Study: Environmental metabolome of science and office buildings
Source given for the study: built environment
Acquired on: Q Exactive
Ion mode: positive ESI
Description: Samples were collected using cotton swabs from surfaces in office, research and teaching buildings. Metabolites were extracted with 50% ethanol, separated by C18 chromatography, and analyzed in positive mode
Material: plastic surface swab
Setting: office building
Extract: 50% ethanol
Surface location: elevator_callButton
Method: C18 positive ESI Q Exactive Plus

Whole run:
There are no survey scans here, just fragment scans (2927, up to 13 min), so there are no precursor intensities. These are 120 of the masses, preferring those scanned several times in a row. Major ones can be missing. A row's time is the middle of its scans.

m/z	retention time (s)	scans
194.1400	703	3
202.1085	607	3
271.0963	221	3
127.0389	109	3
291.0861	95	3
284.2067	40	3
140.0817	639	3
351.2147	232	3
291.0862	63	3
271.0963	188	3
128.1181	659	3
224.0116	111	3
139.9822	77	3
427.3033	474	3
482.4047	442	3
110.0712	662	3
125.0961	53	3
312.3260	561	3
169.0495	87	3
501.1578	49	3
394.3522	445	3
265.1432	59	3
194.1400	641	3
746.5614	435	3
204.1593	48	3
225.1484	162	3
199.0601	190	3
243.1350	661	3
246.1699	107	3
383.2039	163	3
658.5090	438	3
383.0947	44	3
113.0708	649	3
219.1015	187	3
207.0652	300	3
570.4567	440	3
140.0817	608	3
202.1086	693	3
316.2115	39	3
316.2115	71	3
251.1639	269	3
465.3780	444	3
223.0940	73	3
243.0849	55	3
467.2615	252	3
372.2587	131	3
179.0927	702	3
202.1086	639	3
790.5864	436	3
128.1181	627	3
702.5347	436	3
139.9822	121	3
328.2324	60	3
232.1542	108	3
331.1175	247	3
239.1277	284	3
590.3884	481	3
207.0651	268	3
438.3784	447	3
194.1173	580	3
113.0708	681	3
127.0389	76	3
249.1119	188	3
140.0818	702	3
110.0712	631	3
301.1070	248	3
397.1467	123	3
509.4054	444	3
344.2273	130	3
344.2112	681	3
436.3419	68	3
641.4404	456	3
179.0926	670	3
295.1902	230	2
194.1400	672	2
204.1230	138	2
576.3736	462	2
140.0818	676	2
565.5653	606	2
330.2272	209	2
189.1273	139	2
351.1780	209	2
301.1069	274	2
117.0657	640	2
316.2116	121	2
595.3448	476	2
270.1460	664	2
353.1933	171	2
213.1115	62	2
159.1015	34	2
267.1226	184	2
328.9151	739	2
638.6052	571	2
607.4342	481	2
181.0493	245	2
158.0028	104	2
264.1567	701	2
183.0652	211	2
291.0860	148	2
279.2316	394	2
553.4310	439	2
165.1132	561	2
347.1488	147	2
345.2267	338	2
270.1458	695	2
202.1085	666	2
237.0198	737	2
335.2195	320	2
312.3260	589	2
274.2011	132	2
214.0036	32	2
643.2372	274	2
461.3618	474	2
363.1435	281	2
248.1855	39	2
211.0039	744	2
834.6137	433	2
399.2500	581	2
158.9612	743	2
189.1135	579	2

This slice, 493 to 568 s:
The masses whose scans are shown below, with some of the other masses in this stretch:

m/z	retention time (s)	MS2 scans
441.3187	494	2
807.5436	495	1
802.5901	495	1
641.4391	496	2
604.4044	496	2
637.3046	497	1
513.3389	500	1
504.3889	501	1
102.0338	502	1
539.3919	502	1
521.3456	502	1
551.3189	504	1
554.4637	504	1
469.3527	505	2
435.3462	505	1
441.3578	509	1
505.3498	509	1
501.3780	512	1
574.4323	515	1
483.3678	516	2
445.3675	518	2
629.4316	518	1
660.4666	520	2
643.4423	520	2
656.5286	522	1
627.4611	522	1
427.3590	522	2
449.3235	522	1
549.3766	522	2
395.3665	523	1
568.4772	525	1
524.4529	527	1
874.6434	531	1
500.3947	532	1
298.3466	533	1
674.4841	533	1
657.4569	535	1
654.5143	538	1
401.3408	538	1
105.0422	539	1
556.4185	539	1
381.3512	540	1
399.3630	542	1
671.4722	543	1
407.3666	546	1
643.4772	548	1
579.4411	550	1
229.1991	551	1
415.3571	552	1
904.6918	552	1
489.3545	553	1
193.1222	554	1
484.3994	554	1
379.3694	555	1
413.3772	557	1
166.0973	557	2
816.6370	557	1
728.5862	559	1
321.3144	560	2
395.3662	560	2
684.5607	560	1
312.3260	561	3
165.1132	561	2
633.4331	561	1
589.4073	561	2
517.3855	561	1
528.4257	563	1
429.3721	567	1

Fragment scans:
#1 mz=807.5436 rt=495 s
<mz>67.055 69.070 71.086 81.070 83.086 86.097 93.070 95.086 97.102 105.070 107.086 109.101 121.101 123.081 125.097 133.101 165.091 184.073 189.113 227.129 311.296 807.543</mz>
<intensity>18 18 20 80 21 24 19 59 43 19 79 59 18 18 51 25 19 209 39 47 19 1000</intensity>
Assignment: Fragments with one fitting formula: 165.091 C10H13O2+, 133.101 C10H13+, 121.101 C9H13+, 109.101 C8H13+, 107.086 C8H11+, 105.070 C8H9+, 97.102 C7H13+, 95.086 C7H11+, 93.070 C7H9+, 86.097 C5H12N+, 83.086 C6H11+, 81.070 C6H9+, 71.086 C5H11+, 69.070 C5H9+, 67.055 C5H7+. Formula: undetermined. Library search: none.

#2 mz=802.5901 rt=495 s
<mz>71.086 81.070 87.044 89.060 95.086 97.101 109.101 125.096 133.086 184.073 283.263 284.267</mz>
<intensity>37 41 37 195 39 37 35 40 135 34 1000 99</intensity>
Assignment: Likely CCCCCCCCCCCCCCCC(=O)OCCOCCOCCOCCOCCOCCOCCOCCOCCOCCOCCOCCO or a close isomer (C40H80O14, [M+NH4]+). (p = 0.70). Likely class: Fatty Acyls.
Peak formulas, by exact mass:
  m/z 81.070 C6H9+
  m/z 89.060 C4H9O2+
  m/z 133.086 C6H13O3+
  m/z 283.263 C18H35O2+

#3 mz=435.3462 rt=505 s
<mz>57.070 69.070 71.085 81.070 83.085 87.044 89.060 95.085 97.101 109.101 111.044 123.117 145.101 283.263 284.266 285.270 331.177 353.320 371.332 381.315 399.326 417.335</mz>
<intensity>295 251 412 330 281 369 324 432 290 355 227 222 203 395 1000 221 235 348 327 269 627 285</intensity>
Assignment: Ion C27H47O4+, likely [M+H]+ of C27H46O4; structure open. (p = 0.95).
Peak formulas, by exact mass:
  m/z 57.070 C4H9+
  m/z 69.070 C5H9+
  m/z 71.085 C5H11+
  m/z 81.070 C6H9+
  m/z 83.085 C6H11+
  m/z 87.044 C4H7O2+
  m/z 95.085 C7H11+
  m/z 97.101 C7H13+
  m/z 109.101 C8H13+
  m/z 111.044 C6H7O2+
  m/z 123.117 C9H15+
  m/z 145.101 C11H13+
  m/z 283.263 C18H35O2+
  m/z 353.320 C26H41+
  m/z 371.332 C26H43O+ loss of CH2O2 + H2O
  m/z 381.315 C27H41O+ loss of 3 H2O
  m/z 399.326 C27H43O2+ loss of 2 H2O
  m/z 417.335 C27H45O3+ loss of H2O

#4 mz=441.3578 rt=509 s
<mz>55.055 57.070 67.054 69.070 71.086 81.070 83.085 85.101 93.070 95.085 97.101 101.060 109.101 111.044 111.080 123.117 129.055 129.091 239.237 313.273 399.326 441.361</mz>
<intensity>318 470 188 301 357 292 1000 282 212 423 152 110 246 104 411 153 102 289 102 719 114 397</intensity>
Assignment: Ion formula probably C26H49O5+. Another ion of the same compound would help confirm this. (p = 0.67).
Peak formulas, by exact mass:
  m/z 55.055 C4H7+
  m/z 57.070 C4H9+
  m/z 67.054 C5H7+
  m/z 69.070 C5H9+
  m/z 71.086 C5H11+
  m/z 81.070 C6H9+
  m/z 83.085 C6H11+
  m/z 85.101 C6H13+
  m/z 93.070 C7H9+
  m/z 95.085 C7H11+
  m/z 97.101 C7H13+
  m/z 101.060 C5H9O2+
  m/z 109.101 C8H13+
  m/z 111.044 C6H7O2+
  m/z 111.080 C7H11O+
  m/z 123.117 C9H15+
  m/z 129.055 C6H9O3+
  m/z 129.091 C7H13O2+
  m/z 239.237 C16H31O+
  m/z 313.273 C19H37O3+
  m/z 441.361 C26H49O5+ (precursor)

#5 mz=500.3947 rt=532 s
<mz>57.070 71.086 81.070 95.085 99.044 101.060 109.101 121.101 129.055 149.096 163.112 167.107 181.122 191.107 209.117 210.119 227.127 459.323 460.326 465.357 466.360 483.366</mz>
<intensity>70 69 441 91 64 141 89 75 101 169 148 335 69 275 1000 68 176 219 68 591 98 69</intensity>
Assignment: Ion C28H54NO6+, likely [M+NH4]+ of C28H50O6; structure open. (p = 0.97).
Peak formulas, by exact mass:
  m/z 57.070 C4H9+
  m/z 71.086 C5H11+
  m/z 81.070 C6H9+
  m/z 95.085 C7H11+
  m/z 99.044 C5H7O2+
  m/z 101.060 C5H9O2+
  m/z 109.101 C8H13+
  m/z 121.101 C9H13+
  m/z 129.055 C6H9O3+
  m/z 149.096 C10H13O+
  m/z 163.112 C11H15O+
  m/z 167.107 C10H15O2+
  m/z 181.122 C11H17O2+
  m/z 191.107 C12H15O2+
  m/z 209.117 C12H17O3+
  m/z 227.127 C12H19O4+
  m/z 465.357 C28H49O5+ loss of H2O + NH3
  m/z 483.366 C28H51O6+ loss of NH3

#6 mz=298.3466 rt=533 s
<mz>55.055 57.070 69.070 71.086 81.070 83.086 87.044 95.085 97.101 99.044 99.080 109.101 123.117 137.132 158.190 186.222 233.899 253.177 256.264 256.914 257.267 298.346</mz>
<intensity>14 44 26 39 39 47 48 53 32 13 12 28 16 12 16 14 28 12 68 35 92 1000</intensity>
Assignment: Ion formula probably C20H44N+. This spectrum alone may not be enough to confirm it.

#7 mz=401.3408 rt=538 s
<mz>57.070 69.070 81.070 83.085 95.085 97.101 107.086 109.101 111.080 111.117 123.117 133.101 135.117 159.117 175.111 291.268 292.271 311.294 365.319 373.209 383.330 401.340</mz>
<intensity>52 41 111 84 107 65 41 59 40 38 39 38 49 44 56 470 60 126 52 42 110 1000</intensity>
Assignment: Composition C27H45O2+; not identified further. (p = 1.00). Likely class: Steroids and steroid derivatives.
Peak formulas, by exact mass:
  m/z 57.070 C4H9+
  m/z 69.070 C5H9+
  m/z 81.070 C6H9+
  m/z 83.085 C6H11+
  m/z 95.085 C7H11+
  m/z 97.101 C7H13+
  m/z 107.086 C8H11+
  m/z 109.101 C8H13+
  m/z 111.080 C7H11O+
  m/z 111.117 C8H15+
  m/z 123.117 C9H15+
  m/z 133.101 C10H13+
  m/z 135.117 C10H15+
  m/z 159.117 C12H15+
  m/z 175.111 C12H15O+
  m/z 291.268 C20H35O+
  m/z 311.294 C20H39O2+ loss of C7H6
  m/z 365.319 C27H41+ loss of 2 H2O
  m/z 383.330 C27H43O+ loss of H2O
  m/z 401.340 C27H45O2+ (precursor)

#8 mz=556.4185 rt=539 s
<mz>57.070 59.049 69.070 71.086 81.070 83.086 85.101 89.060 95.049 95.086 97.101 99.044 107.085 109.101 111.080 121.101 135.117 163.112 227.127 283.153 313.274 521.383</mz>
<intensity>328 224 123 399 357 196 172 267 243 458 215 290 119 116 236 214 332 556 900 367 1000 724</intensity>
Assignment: Ion C31H58NO7+, likely [M+NH4]+ of C31H54O7; structure open. (p = 0.97). Likely class: Glycerolipids.
Peak formulas, by exact mass:
  m/z 57.070 C4H9+
  m/z 59.049 C3H7O+
  m/z 69.070 C5H9+
  m/z 71.086 C5H11+
  m/z 81.070 C6H9+
  m/z 83.086 C6H11+
  m/z 85.101 C6H13+
  m/z 95.049 C6H7O+
  m/z 95.086 C7H11+
  m/z 97.101 C7H13+
  m/z 99.044 C5H7O2+
  m/z 107.085 C8H11+
  m/z 109.101 C8H13+
  m/z 111.080 C7H11O+
  m/z 121.101 C9H13+
  m/z 135.117 C10H15+
  m/z 163.112 C11H15O+
  m/z 227.127 C12H19O4+
  m/z 283.153 C15H23O5+
  m/z 313.274 C19H37O3+
  m/z 521.383 C31H53O6+ loss of H2O + NH3

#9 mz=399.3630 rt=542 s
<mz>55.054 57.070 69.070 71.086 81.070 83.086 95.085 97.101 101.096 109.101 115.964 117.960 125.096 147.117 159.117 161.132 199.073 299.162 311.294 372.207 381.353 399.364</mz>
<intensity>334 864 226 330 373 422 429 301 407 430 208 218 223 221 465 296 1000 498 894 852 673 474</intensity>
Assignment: Precursor loses H2O to 381.353. Fragments with one fitting formula: 161.132 C12H17+, 159.117 C12H15+, 147.117 C11H15+, 109.101 C8H13+, 101.096 C6H13O+, 97.101 C7H13+, 95.085 C7H11+, 83.086 C6H11+, 81.070 C6H9+, 71.086 C5H11+, 69.070 C5H9+, 57.070 C4H9+, 55.054 C4H7+. Formula: undetermined. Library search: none.

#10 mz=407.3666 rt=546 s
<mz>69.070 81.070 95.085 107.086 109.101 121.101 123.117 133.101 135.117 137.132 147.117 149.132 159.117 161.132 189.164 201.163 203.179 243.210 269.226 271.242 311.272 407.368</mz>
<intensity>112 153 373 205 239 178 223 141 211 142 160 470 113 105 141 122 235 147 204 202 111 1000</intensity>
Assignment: Composition C30H47+; not identified further. (p = 0.97).
Peak formulas, by exact mass:
  m/z 69.070 C5H9+
  m/z 81.070 C6H9+
  m/z 95.085 C7H11+
  m/z 107.086 C8H11+
  m/z 109.101 C8H13+
  m/z 121.101 C9H13+
  m/z 123.117 C9H15+
  m/z 133.101 C10H13+
  m/z 135.117 C10H15+
  m/z 137.132 C10H17+
  m/z 147.117 C11H15+
  m/z 149.132 C11H17+
  m/z 159.117 C12H15+
  m/z 161.132 C12H17+
  m/z 189.164 C14H21+
  m/z 201.163 C15H21+
  m/z 203.179 C15H23+
  m/z 243.210 C18H27+
  m/z 269.226 C20H29+
  m/z 271.242 C20H31+
  m/z 311.272 C23H35+ loss of C7H12
  m/z 407.368 C30H47+ (precursor)

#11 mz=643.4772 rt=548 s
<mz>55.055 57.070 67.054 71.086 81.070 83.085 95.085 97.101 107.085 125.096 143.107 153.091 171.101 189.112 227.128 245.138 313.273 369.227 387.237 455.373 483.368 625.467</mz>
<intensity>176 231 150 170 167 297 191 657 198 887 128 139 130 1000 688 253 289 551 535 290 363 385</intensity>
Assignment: Ion C36H67O9+, likely [M+H]+ of C36H66O9; structure open. (p = 0.99).
Peak formulas, by exact mass:
  m/z 55.055 C4H7+
  m/z 57.070 C4H9+
  m/z 67.054 C5H7+
  m/z 71.086 C5H11+
  m/z 81.070 C6H9+
  m/z 83.085 C6H11+
  m/z 95.085 C7H11+
  m/z 97.101 C7H13+
  m/z 107.085 C8H11+
  m/z 143.107 C8H15O2+
  m/z 153.091 C9H13O2+
  m/z 171.101 C9H15O3+
  m/z 189.112 C9H17O4+
  m/z 227.128 C12H19O4+
  m/z 245.138 C12H21O5+
  m/z 313.273 C19H37O3+
  m/z 369.227 C20H33O6+
  m/z 387.237 C20H35O7+
  m/z 455.373 C27H51O5+
  m/z 483.368 C28H51O6+
  m/z 625.467 C36H65O8+ loss of H2O

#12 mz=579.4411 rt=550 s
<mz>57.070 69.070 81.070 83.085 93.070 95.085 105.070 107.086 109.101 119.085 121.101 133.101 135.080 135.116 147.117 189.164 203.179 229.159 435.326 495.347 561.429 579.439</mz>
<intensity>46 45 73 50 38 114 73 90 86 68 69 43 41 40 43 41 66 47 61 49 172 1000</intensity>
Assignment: Composition C38H59O4+; not identified further. (p = 0.98).
Peak formulas, by exact mass:
  m/z 57.070 C4H9+
  m/z 69.070 C5H9+
  m/z 81.070 C6H9+
  m/z 83.085 C6H11+
  m/z 93.070 C7H9+
  m/z 95.085 C7H11+
  m/z 105.070 C8H9+
  m/z 107.086 C8H11+
  m/z 109.101 C8H13+
  m/z 119.085 C9H11+
  m/z 121.101 C9H13+
  m/z 133.101 C10H13+
  m/z 135.080 C9H11O+
  m/z 135.116 C10H15+
  m/z 147.117 C11H15+
  m/z 189.164 C14H21+
  m/z 203.179 C15H23+
  m/z 229.159 C16H21O+
  m/z 435.326 C30H43O2+
  m/z 495.347 C32H47O4+ loss of C6H12
  m/z 561.429 C38H57O3+ loss of H2O
  m/z 579.439 C38H59O4+ (precursor)

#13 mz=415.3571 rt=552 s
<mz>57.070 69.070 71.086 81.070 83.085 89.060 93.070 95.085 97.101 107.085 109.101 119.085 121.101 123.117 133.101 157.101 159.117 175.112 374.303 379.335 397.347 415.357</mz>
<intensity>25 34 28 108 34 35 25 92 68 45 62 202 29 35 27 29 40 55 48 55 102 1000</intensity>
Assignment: Ion C28H47O2+, likely [M+H]+ of C28H46O2; structure open. (p = 0.83). Likely class: Steroids and steroid derivatives.
Peak formulas, by exact mass:
  m/z 57.070 C4H9+
  m/z 69.070 C5H9+
  m/z 71.086 C5H11+
  m/z 81.070 C6H9+
  m/z 83.085 C6H11+
  m/z 93.070 C7H9+
  m/z 95.085 C7H11+
  m/z 97.101 C7H13+
  m/z 107.085 C8H11+
  m/z 109.101 C8H13+
  m/z 119.085 C9H11+
  m/z 121.101 C9H13+
  m/z 123.117 C9H15+
  m/z 133.101 C10H13+
  m/z 157.101 C12H13+
  m/z 159.117 C12H15+
  m/z 175.112 C12H15O+
  m/z 379.335 C28H43+ loss of 2 H2O
  m/z 397.347 C28H45O+ loss of H2O
  m/z 415.357 C28H47O2+ (precursor)
Chance of each structure for C28H46O2 [M+H]+:
  7-Ketocampesterol, CC(C)C(C)CCC(C)C1CCC2C3C(=O)C=C4CC(O)CCC4(C)C3CCC12C, p=0.12
  CC(C)C(C)CCC(C)C1CCC2C3C(C=O)=C4CC(O)CCC4(C)C3CCC12C, p=0.10
  5a-Campestan-3,6-dion, CC(C)C(C)CCC(C)C1CCC2C3CC(=O)C4CC(=O)CCC4(C)C3CCC12C, p=0.04
  CCC(CCCC1CCC2C3C(=O)C=C4CC(O)CCC4(C)C3CCC12C)C(C)C, p=0.04
  CC(CCCC(C)(C)C)C1CCC2C3C(=O)C=C4CC(O)CCC4(C)C3CCC12C, p=0.03
  none of these, p=0.67

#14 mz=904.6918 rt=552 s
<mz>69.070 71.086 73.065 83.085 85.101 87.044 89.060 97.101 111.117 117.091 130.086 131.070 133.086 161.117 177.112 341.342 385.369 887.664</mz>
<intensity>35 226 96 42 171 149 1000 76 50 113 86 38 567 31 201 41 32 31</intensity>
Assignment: Ion C46H98NO15+, likely [M+NH4]+ of C46H94O15; structure open. (p = 0.94). Likely class: Organooxygen compounds.
Peak formulas, by exact mass:
  m/z 71.086 C5H11+
  m/z 73.065 C4H9O+
  m/z 83.085 C6H11+
  m/z 85.101 C6H13+
  m/z 87.044 C4H7O2+
  m/z 89.060 C4H9O2+
  m/z 97.101 C7H13+
  m/z 111.117 C8H15+
  m/z 117.091 C6H13O2+
  m/z 133.086 C6H13O3+
  m/z 177.112 C8H17O4+
  m/z 341.342 C22H45O2+
Chance of each structure for C46H94O15 [M+NH4]+:
  CCCCCCCCCCCCCCCCCCOCCOCCOCCOCCOCCOCCOCCOCCOCCOCCOCCOCCOCCOCCO, p=0.49
  none of these, p=0.51

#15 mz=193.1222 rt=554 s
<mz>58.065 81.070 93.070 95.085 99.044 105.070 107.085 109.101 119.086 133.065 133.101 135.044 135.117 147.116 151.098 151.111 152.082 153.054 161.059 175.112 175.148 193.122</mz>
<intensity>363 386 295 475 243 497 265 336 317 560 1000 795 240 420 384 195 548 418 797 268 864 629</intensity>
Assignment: Composition C12H17O2+; not identified further. (p = 1.00).
Peak formulas, by exact mass:
  m/z 81.070 C6H9+
  m/z 93.070 C7H9+
  m/z 95.085 C7H11+ loss of C5H6O2
  m/z 99.044 C5H7O2+ loss of C7H10
  m/z 105.070 C8H9+ loss of C4H8O2
  m/z 107.085 C8H11+ loss of C4H6O2
  m/z 109.101 C8H13+ loss of C4H4O2
  m/z 119.086 C9H11+ loss of C3H6O2
  m/z 133.065 C9H9O+ loss of C3H8O
  m/z 133.101 C10H13+ loss of C2H4O2
  m/z 135.044 C8H7O2+ loss of C4H10
  m/z 135.117 C10H15+ loss of C2H2O2
  m/z 147.116 C11H15+ loss of CH2O2
  m/z 151.111 C10H15O+ loss of C2H2O
  m/z 175.112 C12H15O+ loss of H2O
  m/z 193.122 C12H17O2+ (precursor)

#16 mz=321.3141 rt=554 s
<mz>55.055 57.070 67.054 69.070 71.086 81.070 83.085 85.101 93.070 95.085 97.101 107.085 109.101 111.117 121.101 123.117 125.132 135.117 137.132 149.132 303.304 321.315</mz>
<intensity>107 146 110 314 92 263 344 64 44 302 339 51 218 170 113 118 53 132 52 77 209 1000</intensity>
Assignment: Composition C22H41O+; not identified further. (p = 1.00). Likely class: Fatty Acyls.
Peak formulas, by exact mass:
  m/z 55.055 C4H7+
  m/z 57.070 C4H9+
  m/z 67.054 C5H7+
  m/z 69.070 C5H9+
  m/z 71.086 C5H11+
  m/z 81.070 C6H9+
  m/z 83.085 C6H11+
  m/z 85.101 C6H13+
  m/z 93.070 C7H9+
  m/z 95.085 C7H11+
  m/z 97.101 C7H13+
  m/z 107.085 C8H11+
  m/z 109.101 C8H13+
  m/z 111.117 C8H15+
  m/z 121.101 C9H13+
  m/z 123.117 C9H15+
  m/z 125.132 C9H17+
  m/z 135.117 C10H15+
  m/z 137.132 C10H17+
  m/z 149.132 C11H17+
  m/z 303.304 C22H39+ loss of H2O
  m/z 321.315 C22H41O+ (precursor)

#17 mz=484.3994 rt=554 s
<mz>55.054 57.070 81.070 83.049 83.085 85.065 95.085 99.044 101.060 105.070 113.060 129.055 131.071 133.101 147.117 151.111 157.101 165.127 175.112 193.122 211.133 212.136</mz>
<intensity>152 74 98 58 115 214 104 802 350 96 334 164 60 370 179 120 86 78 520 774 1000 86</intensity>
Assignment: Composition C28H54NO5+; not identified further. (p = 0.96).
Peak formulas, by exact mass:
  m/z 55.054 C4H7+
  m/z 57.070 C4H9+
  m/z 81.070 C6H9+
  m/z 83.049 C5H7O+
  m/z 83.085 C6H11+
  m/z 85.065 C5H9O+
  m/z 95.085 C7H11+
  m/z 99.044 C5H7O2+
  m/z 101.060 C5H9O2+
  m/z 105.070 C8H9+
  m/z 113.060 C6H9O2+
  m/z 129.055 C6H9O3+
  m/z 131.071 C6H11O3+
  m/z 133.101 C10H13+
  m/z 147.117 C11H15+
  m/z 151.111 C10H15O+
  m/z 157.101 C12H13+
  m/z 165.127 C11H17O+
  m/z 175.112 C12H15O+
  m/z 193.122 C12H17O2+
  m/z 211.133 C12H19O3+

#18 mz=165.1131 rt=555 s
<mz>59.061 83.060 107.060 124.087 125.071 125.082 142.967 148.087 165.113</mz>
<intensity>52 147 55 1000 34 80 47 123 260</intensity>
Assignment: Composition C8H13N4+; not identified further. (p = 1.00).
Peak formulas, by exact mass:
  m/z 59.061 C2H7N2+
  m/z 83.060 C4H7N2+ loss of C4H6N2
  m/z 107.060 C6H7N2+ loss of C2H6N2
  m/z 124.087 C6H10N3+ loss of C2H3N
  m/z 125.082 C5H9N4+ loss of C3H4
  m/z 148.087 C8H10N3+ loss of NH3
  m/z 165.113 C8H13N4+ (precursor)

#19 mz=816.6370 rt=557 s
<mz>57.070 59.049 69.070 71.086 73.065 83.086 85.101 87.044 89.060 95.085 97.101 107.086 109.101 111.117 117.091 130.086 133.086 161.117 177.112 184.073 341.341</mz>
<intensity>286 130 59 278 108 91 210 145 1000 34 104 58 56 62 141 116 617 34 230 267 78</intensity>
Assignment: Ion C42H90NO13+, likely [M+NH4]+ of C42H86O13; structure open. (p = 0.95). Likely class: Organooxygen compounds.
Peak formulas, by exact mass:
  m/z 57.070 C4H9+
  m/z 59.049 C3H7O+
  m/z 69.070 C5H9+
  m/z 71.086 C5H11+
  m/z 73.065 C4H9O+
  m/z 83.086 C6H11+
  m/z 85.101 C6H13+
  m/z 87.044 C4H7O2+
  m/z 89.060 C4H9O2+
  m/z 97.101 C7H13+
  m/z 107.086 C8H11+
  m/z 109.101 C8H13+
  m/z 111.117 C8H15+
  m/z 117.091 C6H13O2+
  m/z 133.086 C6H13O3+
  m/z 177.112 C8H17O4+
  m/z 341.341 C22H45O2+
Chance of each structure for C42H86O13 [M+NH4]+:
  CCCCCCCCCCCCCCCCCCOCCOCCOCCOCCOCCOCCOCCOCCOCCOCCOCCOCCO, p=0.49
  none of these, p=0.51

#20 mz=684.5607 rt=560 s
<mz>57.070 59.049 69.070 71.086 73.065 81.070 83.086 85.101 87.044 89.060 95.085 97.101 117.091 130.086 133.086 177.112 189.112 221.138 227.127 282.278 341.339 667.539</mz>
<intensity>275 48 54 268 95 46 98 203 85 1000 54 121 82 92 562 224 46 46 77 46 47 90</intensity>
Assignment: Composition C36H78NO10+; not identified further. (p = 0.99). Likely class: Organooxygen compounds.
Peak formulas, by exact mass:
  m/z 57.070 C4H9+
  m/z 59.049 C3H7O+
  m/z 69.070 C5H9+
  m/z 71.086 C5H11+
  m/z 73.065 C4H9O+
  m/z 81.070 C6H9+
  m/z 83.086 C6H11+
  m/z 85.101 C6H13+
  m/z 87.044 C4H7O2+
  m/z 95.085 C7H11+
  m/z 97.101 C7H13+
  m/z 117.091 C6H13O2+
  m/z 189.112 C9H17O4+
  m/z 227.127 C12H19O4+
  m/z 282.278 C18H36NO+

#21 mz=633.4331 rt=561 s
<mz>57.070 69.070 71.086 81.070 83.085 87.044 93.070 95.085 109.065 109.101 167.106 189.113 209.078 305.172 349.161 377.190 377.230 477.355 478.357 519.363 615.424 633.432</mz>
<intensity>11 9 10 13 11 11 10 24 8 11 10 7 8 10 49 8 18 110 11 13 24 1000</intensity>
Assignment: Precursor loses H2O to 615.424. Fragments with one fitting formula: 109.101 C8H13+, 109.065 C7H9O+, 95.085 C7H11+, 93.070 C7H9+, 87.044 C4H7O2+, 83.085 C6H11+, 81.070 C6H9+, 71.086 C5H11+, 69.070 C5H9+, 57.070 C4H9+. Formula: undetermined. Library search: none.

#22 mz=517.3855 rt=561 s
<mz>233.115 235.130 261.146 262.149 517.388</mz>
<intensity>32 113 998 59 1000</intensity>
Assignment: Ion C30H54NaO5+, likely [M+Na]+ of C30H54O5; structure open. (p = 0.99).
Peak formulas, by exact mass:
  m/z 235.130 C12H20NaO3+
  m/z 261.146 C14H22NaO3+
  m/z 517.388 C30H54NaO5+ (precursor)

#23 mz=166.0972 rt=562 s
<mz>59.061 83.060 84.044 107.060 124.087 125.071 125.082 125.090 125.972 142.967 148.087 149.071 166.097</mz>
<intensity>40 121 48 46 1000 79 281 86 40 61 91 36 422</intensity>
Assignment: Ion C8H12N3O+, likely [M+H]+ of C8H11N3O; structure open. (p = 0.89).
Peak formulas, by exact mass:
  m/z 83.060 C4H7N2+ loss of C4H5NO
  m/z 84.044 C4H6NO+ loss of C4H6N2
  m/z 107.060 C6H7N2+ loss of C2H5NO
  m/z 124.087 C6H10N3+ loss of C2H2O
  m/z 125.071 C6H9N2O+ loss of C2H3N
  m/z 148.087 C8H10N3+ loss of H2O
  m/z 166.097 C8H12N3O+ (precursor)
Chance of each structure for C8H11N3O [M+H]+:
  N-(2,5-dimethylpyrimidin-4-yl)acetamide, CC(=O)Nc1nc(C)ncc1C (in silico), p=0.09
  CC(=O)Nc1cnc(C)nc1C (in silico), p=0.04
  CC(=O)Nc1nc(C)cnc1C (in silico), p=0.04
  none of these, p=0.83

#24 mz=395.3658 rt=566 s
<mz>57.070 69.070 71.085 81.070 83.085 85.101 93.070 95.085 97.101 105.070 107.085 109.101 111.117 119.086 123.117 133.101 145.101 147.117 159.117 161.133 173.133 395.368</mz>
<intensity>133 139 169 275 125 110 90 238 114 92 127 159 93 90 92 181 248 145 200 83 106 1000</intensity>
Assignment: Ion C29H47+, likely [M+H-2H2O]+ of C29H50O2; structure open. (p = 0.86). Likely class: Steroids and steroid derivatives.
Peak formulas, by exact mass:
  m/z 57.070 C4H9+
  m/z 69.070 C5H9+
  m/z 71.085 C5H11+
  m/z 81.070 C6H9+
  m/z 83.085 C6H11+
  m/z 85.101 C6H13+
  m/z 93.070 C7H9+
  m/z 95.085 C7H11+
  m/z 97.101 C7H13+
  m/z 105.070 C8H9+
  m/z 107.085 C8H11+
  m/z 109.101 C8H13+
  m/z 111.117 C8H15+
  m/z 119.086 C9H11+
  m/z 123.117 C9H15+
  m/z 133.101 C10H13+
  m/z 145.101 C11H13+
  m/z 147.117 C11H15+
  m/z 159.117 C12H15+
  m/z 161.133 C12H17+
  m/z 173.133 C13H17+
  m/z 395.368 C29H47+ (precursor)

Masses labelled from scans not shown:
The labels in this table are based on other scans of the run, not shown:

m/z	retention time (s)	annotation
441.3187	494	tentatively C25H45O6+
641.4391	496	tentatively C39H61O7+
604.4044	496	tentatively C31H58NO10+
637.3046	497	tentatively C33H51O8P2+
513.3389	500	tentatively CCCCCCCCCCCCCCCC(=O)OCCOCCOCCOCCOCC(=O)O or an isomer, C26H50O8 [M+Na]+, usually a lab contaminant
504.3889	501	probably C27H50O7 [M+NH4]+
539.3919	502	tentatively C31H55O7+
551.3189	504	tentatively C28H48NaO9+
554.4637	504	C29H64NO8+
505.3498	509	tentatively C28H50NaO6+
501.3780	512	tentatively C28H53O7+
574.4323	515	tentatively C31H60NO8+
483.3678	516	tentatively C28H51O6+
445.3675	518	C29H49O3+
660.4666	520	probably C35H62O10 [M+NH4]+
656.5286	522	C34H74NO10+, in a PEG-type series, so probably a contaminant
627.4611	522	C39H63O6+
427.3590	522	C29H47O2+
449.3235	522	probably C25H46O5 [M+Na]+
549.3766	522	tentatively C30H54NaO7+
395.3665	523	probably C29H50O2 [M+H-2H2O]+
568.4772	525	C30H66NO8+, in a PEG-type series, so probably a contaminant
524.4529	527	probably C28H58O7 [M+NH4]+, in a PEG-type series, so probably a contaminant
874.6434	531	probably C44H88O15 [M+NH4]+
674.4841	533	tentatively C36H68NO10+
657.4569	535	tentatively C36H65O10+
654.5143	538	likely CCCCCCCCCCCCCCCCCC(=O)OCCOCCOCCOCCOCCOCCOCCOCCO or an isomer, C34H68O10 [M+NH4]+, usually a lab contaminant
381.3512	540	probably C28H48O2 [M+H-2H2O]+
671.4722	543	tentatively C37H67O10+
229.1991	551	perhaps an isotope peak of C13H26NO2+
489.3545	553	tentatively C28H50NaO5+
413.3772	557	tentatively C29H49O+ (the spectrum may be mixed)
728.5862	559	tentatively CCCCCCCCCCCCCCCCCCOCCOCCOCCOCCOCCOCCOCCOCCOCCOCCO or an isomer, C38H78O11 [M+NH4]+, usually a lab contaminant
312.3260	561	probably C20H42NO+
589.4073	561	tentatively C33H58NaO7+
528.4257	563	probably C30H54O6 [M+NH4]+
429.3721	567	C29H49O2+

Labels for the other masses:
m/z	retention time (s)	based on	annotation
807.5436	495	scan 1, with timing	probably [M+Na]+ of the molecule that gives 802.5901 (C40H80O14), usually a lab contaminant
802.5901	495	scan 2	likely CCCCCCCCCCCCCCCC(=O)OCCOCCOCCOCCOCCOCCOCCOCCOCCOCCOCCOCCO or an isomer, C40H80O14 [M+NH4]+, usually a lab contaminant
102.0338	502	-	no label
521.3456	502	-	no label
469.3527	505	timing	probably [M+H-H2O]+ of the molecule that gives 504.3889 (C27H50O7)
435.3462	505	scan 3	probably C27H46O4 [M+H]+
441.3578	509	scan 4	tentatively C26H49O5+
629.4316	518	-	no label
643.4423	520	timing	probably [M+H]+ of the molecule that gives 660.4666 (C35H62O10)
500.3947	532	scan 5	probably C28H50O6 [M+NH4]+
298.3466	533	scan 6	tentatively C20H44N+
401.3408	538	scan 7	C27H45O2+
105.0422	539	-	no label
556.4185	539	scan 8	probably C31H54O7 [M+NH4]+
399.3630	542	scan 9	no label
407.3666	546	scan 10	C30H47+
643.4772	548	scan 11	probably C36H66O9 [M+H]+
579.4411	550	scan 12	C38H59O4+
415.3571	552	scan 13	probably C28H46O2 [M+H]+
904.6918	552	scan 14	probably C46H94O15 [M+NH4]+
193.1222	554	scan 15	C12H17O2+
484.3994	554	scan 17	C28H54NO5+
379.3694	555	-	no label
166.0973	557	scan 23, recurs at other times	probably C8H11N3O [M+H]+ (perhaps background, or a peak's tail)
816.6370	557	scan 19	probably C42H86O13 [M+NH4]+, in a PEG-type series, so probably a contaminant
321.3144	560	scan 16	C22H41O+
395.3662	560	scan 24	probably C29H50O2 [M+H-2H2O]+
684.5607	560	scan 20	C36H78NO10+, in a PEG-type series, so probably a contaminant
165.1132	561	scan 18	C8H13N4+
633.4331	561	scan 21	no label
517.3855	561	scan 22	probably C30H54O5 [M+Na]+

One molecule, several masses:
- At 495 s, 2 masses probably come from one molecule, likely CCCCCCCCCCCCCCCC(=O)OCCOCCOCCOCCOCCOCCOCCOCCOCCOCCOCCOCCO or an isomer (C40H80O14), usually a lab contaminant: 802.5901 [M+NH4]+ and 807.5436 [M+Na]+.
- At 501 s, 2 masses probably come from one molecule, C27H50O7: 504.3889 [M+NH4]+ and 469.3527 [M+H-H2O]+.
- At 520 s, 2 masses probably come from one molecule, C35H62O10: 660.4666 [M+NH4]+ and 643.4423 [M+H]+.